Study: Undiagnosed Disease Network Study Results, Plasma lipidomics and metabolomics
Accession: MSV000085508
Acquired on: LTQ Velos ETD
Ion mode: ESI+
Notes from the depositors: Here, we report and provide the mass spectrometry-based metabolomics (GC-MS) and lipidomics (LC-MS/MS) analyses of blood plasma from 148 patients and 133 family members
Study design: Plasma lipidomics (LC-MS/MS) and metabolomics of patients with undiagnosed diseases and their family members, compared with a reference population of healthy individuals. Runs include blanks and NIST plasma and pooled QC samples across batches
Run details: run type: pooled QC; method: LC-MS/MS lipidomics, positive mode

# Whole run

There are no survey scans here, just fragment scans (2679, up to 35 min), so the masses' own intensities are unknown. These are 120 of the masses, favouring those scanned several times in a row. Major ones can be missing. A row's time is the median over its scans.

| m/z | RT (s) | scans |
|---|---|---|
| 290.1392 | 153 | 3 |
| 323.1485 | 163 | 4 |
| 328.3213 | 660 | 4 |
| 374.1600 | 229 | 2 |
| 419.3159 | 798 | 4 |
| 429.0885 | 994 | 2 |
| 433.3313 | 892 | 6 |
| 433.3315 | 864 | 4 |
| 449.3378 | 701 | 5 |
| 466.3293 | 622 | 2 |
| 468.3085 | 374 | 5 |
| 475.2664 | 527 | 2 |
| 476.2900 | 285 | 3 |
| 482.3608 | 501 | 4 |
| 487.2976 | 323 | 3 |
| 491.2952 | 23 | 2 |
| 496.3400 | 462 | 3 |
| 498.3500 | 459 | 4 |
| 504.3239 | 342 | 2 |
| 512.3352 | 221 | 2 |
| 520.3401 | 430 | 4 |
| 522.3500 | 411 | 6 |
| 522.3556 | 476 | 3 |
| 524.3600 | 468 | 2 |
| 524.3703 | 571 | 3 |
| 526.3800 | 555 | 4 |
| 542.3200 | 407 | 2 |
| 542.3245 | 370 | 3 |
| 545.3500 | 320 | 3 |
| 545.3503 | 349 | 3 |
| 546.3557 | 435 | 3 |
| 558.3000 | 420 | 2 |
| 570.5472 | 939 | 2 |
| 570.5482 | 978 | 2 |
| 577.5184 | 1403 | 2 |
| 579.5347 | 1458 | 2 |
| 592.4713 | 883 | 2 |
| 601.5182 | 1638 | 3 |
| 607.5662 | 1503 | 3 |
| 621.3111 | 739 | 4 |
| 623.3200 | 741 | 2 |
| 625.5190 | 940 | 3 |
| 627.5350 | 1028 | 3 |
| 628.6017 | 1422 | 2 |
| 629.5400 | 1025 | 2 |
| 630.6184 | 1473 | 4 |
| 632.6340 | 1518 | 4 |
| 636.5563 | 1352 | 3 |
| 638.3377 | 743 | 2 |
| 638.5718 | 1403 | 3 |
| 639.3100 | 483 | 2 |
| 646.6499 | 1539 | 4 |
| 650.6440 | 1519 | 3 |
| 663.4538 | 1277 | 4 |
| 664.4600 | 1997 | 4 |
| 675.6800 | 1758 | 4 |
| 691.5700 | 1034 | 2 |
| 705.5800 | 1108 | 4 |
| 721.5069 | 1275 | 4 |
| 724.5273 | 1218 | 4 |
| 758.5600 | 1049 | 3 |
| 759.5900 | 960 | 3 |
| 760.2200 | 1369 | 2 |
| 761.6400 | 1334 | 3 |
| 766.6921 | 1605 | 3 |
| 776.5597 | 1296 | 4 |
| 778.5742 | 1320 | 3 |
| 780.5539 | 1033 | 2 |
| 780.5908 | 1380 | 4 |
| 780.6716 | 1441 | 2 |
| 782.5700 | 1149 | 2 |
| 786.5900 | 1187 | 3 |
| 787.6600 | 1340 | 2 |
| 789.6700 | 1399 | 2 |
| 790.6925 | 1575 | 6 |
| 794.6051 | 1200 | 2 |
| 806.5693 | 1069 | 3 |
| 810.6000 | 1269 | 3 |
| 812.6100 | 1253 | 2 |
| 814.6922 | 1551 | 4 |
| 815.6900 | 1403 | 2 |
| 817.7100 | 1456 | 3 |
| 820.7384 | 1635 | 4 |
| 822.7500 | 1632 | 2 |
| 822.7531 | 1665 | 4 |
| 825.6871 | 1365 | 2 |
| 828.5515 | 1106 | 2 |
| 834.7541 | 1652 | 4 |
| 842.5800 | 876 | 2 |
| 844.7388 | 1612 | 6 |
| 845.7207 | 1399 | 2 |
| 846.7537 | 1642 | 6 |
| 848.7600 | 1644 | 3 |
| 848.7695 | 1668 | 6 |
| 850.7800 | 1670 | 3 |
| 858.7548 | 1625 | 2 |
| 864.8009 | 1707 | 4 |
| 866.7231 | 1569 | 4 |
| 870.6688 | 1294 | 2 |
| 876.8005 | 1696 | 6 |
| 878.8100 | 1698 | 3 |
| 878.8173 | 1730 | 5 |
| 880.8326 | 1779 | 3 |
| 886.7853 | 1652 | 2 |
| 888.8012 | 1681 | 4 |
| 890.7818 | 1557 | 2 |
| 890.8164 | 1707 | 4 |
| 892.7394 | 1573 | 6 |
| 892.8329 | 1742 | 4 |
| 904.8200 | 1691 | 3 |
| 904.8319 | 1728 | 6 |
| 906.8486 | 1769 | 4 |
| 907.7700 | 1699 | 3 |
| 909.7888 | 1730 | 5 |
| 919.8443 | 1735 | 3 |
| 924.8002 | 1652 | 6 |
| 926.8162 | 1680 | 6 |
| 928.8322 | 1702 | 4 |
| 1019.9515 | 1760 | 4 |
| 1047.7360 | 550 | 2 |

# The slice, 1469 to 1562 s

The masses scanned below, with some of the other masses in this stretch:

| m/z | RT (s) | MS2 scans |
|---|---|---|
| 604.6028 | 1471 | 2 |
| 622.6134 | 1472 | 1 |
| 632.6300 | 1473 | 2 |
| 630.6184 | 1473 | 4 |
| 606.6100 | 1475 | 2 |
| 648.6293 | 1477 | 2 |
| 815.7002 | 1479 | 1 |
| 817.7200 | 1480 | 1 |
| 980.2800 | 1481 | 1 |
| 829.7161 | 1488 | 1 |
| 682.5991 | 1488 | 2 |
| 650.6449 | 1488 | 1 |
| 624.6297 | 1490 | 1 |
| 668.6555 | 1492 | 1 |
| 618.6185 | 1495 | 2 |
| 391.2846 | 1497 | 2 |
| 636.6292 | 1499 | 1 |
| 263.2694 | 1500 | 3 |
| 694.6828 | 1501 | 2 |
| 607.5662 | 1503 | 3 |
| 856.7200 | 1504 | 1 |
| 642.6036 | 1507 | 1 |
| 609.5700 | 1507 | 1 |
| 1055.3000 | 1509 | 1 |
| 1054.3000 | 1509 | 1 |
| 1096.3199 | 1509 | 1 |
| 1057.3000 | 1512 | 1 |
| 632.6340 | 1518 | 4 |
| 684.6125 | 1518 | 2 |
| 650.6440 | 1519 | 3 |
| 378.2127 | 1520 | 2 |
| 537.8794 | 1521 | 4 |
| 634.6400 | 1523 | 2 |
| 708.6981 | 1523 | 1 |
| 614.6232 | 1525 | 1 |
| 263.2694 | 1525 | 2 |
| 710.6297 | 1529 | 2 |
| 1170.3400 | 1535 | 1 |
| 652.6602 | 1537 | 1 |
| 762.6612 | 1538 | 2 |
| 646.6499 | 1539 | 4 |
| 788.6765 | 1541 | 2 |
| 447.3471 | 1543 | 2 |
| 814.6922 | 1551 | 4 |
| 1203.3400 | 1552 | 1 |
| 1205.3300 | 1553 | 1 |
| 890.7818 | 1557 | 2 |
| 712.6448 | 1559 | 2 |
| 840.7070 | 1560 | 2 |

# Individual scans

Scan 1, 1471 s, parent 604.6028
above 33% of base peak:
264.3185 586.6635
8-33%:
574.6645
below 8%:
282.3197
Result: Ion formula probably C40H78NO2+. A better scan would help confirm this. Much of the strong signal is not assigned to this ion.

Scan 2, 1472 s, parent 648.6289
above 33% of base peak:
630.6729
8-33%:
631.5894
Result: Composition C42H82NO3+; not identified further. A better scan would help confirm this. Much of the strong signal is not assigned to this ion.

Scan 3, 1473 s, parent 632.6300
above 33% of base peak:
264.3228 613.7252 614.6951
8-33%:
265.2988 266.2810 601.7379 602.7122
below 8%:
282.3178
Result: Reads as inorganic or metal-containing ion. A better scan would help confirm this. (p = 0.78)

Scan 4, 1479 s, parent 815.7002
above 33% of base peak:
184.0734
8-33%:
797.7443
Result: Likely formula C47H95N2O6P ([M+H]+, ion C47H96N2O6P+). (p = 0.89). Class: Sphingolipids.
Annotated peaks: 184.0734: C5H15NO4P+

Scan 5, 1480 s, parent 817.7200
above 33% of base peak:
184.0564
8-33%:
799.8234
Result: Ion formula probably C47H98N2O6P+. A better scan would help confirm this. Much of the strong signal is not assigned to this ion.

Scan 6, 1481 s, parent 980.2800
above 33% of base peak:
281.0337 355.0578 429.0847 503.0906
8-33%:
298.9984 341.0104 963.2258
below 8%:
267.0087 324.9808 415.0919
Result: Reads as siloxane background ion. A better scan would help confirm this. (p = 0.93)

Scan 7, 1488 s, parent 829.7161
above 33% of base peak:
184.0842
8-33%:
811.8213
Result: Ion formula probably C48H98N2O6P+. (p = 0.53).
Annotated peaks: 184.0842: C8H12N2O3+•

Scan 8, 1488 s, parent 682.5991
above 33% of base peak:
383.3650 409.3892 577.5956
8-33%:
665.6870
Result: Composition C41H80NO6+; not identified further. A better scan would help confirm this.

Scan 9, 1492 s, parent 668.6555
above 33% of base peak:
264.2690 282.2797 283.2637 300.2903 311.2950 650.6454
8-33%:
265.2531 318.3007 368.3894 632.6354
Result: Probably Cer 42:0;O3, C42H85NO4, as [M+H]+. (p = 0.75).
Annotated peaks: 264.2690: C18H34N+; 265.2531: C18H33O+; 282.2797: C18H36NO+; 283.2637: C18H35O2+; 300.2903: C18H38NO2+; 311.2950: C20H39O2+; 318.3007: C18H40NO3+; 368.3894: C24H50NO+; 632.6354: C42H82NO2+; 650.6454: C42H84NO3+

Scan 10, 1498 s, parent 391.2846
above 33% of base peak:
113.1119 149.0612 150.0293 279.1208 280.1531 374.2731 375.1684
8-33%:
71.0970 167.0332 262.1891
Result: Ion formula probably C24H39O4+. A better scan would help confirm this. Much of the strong signal is not assigned to this ion.

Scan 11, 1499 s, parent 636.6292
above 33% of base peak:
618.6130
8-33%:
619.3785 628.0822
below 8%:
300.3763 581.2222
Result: Ion formula probably C41H82NO3+.

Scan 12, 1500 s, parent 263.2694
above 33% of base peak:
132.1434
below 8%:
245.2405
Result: Ion formula probably C14H35N2O2+. A better scan would help confirm this. Much of the strong signal is not assigned to this ion.

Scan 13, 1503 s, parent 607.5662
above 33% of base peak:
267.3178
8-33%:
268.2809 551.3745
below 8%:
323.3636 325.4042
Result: Composition C39H75O4+; not identified further. A better scan would help confirm this.

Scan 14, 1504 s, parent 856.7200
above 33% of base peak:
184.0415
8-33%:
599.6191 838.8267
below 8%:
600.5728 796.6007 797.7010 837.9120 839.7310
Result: Ion formula probably C50H99NO7P+. A better scan would help confirm this.

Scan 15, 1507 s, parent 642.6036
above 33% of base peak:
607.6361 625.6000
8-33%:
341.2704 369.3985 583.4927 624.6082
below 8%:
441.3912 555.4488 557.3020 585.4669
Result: Ion formula probably C39H80NO5+. (p = 0.80).
Annotated peaks: 341.2704: C20H37O4+

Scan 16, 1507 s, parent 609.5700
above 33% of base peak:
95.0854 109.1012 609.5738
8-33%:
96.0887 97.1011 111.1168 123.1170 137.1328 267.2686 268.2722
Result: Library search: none. Ranked ion formulas (unconfirmed): C41H73N2O+, score 0.14. Fragments with one fitting formula: 137.1328 C10H17+, 123.1170 C9H15+, 111.1168 C8H15+, 109.1012 C8H13+, 97.1011 C7H13+, 95.0854 C7H11+.

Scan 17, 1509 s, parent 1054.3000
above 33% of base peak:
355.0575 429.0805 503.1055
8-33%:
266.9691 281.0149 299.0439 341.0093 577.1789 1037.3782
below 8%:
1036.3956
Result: Reads as siloxane background ion. A better scan would help confirm this. (p = 0.93)

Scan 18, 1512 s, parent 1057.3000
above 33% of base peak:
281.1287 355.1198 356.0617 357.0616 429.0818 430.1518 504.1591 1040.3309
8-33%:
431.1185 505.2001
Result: Reads as siloxane background ion. A better scan would help confirm this. (p = 0.90)

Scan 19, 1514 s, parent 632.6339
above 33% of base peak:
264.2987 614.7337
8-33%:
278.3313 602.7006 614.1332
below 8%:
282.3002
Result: Ion formula probably C42H82NO2+. A better scan would help confirm this. Much of the strong signal is not assigned to this ion.

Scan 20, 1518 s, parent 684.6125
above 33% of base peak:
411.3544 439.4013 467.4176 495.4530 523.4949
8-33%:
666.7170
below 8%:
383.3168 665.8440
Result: Composition C41H82NO6+; not identified further.

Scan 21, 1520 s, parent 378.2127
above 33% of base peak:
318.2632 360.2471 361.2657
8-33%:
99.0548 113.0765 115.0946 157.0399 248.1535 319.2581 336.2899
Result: Ion formula probably C17H32NO8+. A better scan would help confirm this.

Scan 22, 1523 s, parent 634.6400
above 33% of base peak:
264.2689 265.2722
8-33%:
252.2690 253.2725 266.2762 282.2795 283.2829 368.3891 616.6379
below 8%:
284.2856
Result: Ion formula probably C42H82NO2+. What was isolated is the M+2 isotope of that ion.

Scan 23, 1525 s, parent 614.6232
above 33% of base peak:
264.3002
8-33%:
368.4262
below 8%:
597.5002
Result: Ion formula probably C42H80NO+. A better scan would help confirm this. Much of the strong signal is not assigned to this ion.

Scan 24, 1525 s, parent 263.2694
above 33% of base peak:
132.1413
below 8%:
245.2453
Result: Ion formula probably C14H35N2O2+. A better scan would help confirm this. Much of the strong signal is not assigned to this ion.

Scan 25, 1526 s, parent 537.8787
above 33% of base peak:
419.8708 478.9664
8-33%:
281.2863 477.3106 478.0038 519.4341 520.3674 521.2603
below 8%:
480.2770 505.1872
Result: Reads as inorganic or metal-containing ion. A better scan would help confirm this. (p = 0.74)

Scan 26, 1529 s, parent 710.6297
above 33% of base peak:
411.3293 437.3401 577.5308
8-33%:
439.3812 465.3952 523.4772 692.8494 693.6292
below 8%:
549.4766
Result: Composition C43H84NO6+; not identified further. Much of the strong signal is not assigned to this ion.

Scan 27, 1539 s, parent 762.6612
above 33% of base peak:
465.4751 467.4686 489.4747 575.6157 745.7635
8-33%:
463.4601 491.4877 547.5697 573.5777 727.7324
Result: Ion formula probably C47H88NO6+.

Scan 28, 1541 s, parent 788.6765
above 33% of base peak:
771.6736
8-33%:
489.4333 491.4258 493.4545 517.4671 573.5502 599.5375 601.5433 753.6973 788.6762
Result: Ion formula probably C49H90NO6+. A better scan would help confirm this. (p = 0.89).
Annotated peaks: 573.5502: C38H71NO2+•; 599.5375: C40H71O3+; 771.6736: C49H89NO5+•; 788.6762: C49H90NO6+ (precursor)

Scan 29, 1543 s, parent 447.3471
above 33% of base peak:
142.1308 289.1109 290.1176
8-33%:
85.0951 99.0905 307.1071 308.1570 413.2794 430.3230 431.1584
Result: Ion formula probably C28H47O4+. A better scan would help confirm this. Much of the strong signal is not assigned to this ion.

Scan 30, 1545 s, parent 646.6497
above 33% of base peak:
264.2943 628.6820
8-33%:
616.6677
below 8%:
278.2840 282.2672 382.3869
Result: Composition C43H84NO2+; not identified further. A better scan would help confirm this. Much of the strong signal is not assigned to this ion.

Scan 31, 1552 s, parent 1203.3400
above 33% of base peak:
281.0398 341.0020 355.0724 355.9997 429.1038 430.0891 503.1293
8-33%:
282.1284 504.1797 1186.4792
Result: Reads as siloxane background ion. A better scan would help confirm this. (p = 0.93)

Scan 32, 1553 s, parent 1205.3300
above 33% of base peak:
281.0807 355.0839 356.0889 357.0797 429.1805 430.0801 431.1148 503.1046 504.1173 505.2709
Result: Reads as siloxane background ion. A better scan would help confirm this. (p = 0.93)

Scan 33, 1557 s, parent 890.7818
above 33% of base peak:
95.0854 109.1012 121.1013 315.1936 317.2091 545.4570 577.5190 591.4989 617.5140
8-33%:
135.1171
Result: Composition C55H104NO7+; not identified further. (p = 0.92).
Annotated peaks: 95.0854: C7H11+; 109.1012: C8H13+; 121.1013: C9H13+; 135.1171: C10H15+; 545.4570: C35H61O4+; 577.5190: C37H69O4+; 591.4989: C37H67O5+; 617.5140: C39H69O5+

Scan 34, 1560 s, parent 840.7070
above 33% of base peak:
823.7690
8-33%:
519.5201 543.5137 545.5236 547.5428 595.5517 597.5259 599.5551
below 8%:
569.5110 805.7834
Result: Ion formula probably C53H94NO6+. A better scan would help confirm this. Much of the strong signal is not assigned to this ion.

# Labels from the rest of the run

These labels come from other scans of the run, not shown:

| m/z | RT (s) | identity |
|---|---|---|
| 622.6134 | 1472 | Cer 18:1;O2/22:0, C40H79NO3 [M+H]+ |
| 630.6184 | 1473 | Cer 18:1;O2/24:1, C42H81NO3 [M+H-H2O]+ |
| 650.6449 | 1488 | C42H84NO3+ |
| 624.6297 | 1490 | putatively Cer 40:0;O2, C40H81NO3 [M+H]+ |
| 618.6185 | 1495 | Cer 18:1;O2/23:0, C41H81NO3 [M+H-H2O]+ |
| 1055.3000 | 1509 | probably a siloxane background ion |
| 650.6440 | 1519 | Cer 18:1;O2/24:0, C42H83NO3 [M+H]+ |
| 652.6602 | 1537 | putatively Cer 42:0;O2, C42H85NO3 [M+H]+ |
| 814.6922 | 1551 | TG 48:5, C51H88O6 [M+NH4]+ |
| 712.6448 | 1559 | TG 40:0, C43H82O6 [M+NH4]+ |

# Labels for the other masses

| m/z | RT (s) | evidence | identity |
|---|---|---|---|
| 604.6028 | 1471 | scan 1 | tentatively C40H78NO2+ (the spectrum may be mixed) |
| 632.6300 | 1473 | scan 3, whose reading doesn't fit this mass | unlabelled |
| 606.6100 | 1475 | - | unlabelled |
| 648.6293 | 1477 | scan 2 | probably C42H82NO3+ (the spectrum may be mixed) |
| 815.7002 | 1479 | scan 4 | probably C47H95N2O6P [M+H]+ |
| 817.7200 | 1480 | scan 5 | tentatively C47H98N2O6P+ (the spectrum may be mixed) |
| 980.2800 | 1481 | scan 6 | probably a siloxane background ion |
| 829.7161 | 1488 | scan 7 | tentatively C48H98N2O6P+ |
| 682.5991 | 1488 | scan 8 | probably C41H80NO6+ |
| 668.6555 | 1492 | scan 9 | likely Cer 42:0;O3, C42H85NO4 [M+H]+ |
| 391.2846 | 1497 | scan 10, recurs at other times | tentatively C24H39O4+ (the spectrum may be mixed) (perhaps background, or a peak's tail) |
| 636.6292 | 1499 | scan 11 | tentatively C41H82NO3+ |
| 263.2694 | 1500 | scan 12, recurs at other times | tentatively C14H35N2O2+ (the spectrum may be mixed) (perhaps background, or a peak's tail) |
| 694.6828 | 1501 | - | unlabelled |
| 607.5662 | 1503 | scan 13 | probably C39H75O4+ |
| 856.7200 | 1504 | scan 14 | tentatively C50H99NO7P+ |
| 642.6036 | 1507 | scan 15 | tentatively C39H80NO5+ |
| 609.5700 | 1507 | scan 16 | unlabelled |
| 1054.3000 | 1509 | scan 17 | probably a siloxane background ion |
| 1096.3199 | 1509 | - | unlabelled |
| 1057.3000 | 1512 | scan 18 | probably a siloxane background ion |
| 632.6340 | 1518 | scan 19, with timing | probably [M+H-H2O]+ of the molecule that gives 650.6440 (Cer 18:1;O2/24:0) |
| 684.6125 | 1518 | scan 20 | probably C41H82NO6+ |
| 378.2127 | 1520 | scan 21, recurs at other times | tentatively C17H32NO8+ (perhaps background, or a peak's tail) |
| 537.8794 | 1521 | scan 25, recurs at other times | probably an inorganic or metal-containing ion (perhaps background, or a peak's tail) |
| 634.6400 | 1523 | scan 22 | perhaps an isotope peak of C42H82NO2+ |
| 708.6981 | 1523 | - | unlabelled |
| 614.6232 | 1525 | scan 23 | tentatively C42H80NO+ (the spectrum may be mixed) |
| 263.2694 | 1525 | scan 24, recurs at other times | tentatively C14H35N2O2+ (the spectrum may be mixed) (perhaps background, or a peak's tail) |
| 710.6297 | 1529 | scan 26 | probably C43H84NO6+ (the spectrum may be mixed) |
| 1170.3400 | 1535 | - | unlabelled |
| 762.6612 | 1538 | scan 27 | tentatively C47H88NO6+ |
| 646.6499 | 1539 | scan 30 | probably C43H84NO2+ (the spectrum may be mixed) |
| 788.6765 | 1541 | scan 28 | tentatively C49H90NO6+ |
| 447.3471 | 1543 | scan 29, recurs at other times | tentatively C28H47O4+ (the spectrum may be mixed) (perhaps background, or a peak's tail) |
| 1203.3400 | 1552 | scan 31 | probably a siloxane background ion |
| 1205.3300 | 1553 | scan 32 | probably a siloxane background ion |
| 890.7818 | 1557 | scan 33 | C55H104NO7+ |
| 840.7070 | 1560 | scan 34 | tentatively C53H94NO6+ (the spectrum may be mixed) |

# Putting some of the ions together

- At 1519 s, 2 masses probably come from one molecule, Cer 18:1;O2/24:0 (C42H83NO3): 650.6440 [M+H]+ and 632.6340 [M+H-H2O]+.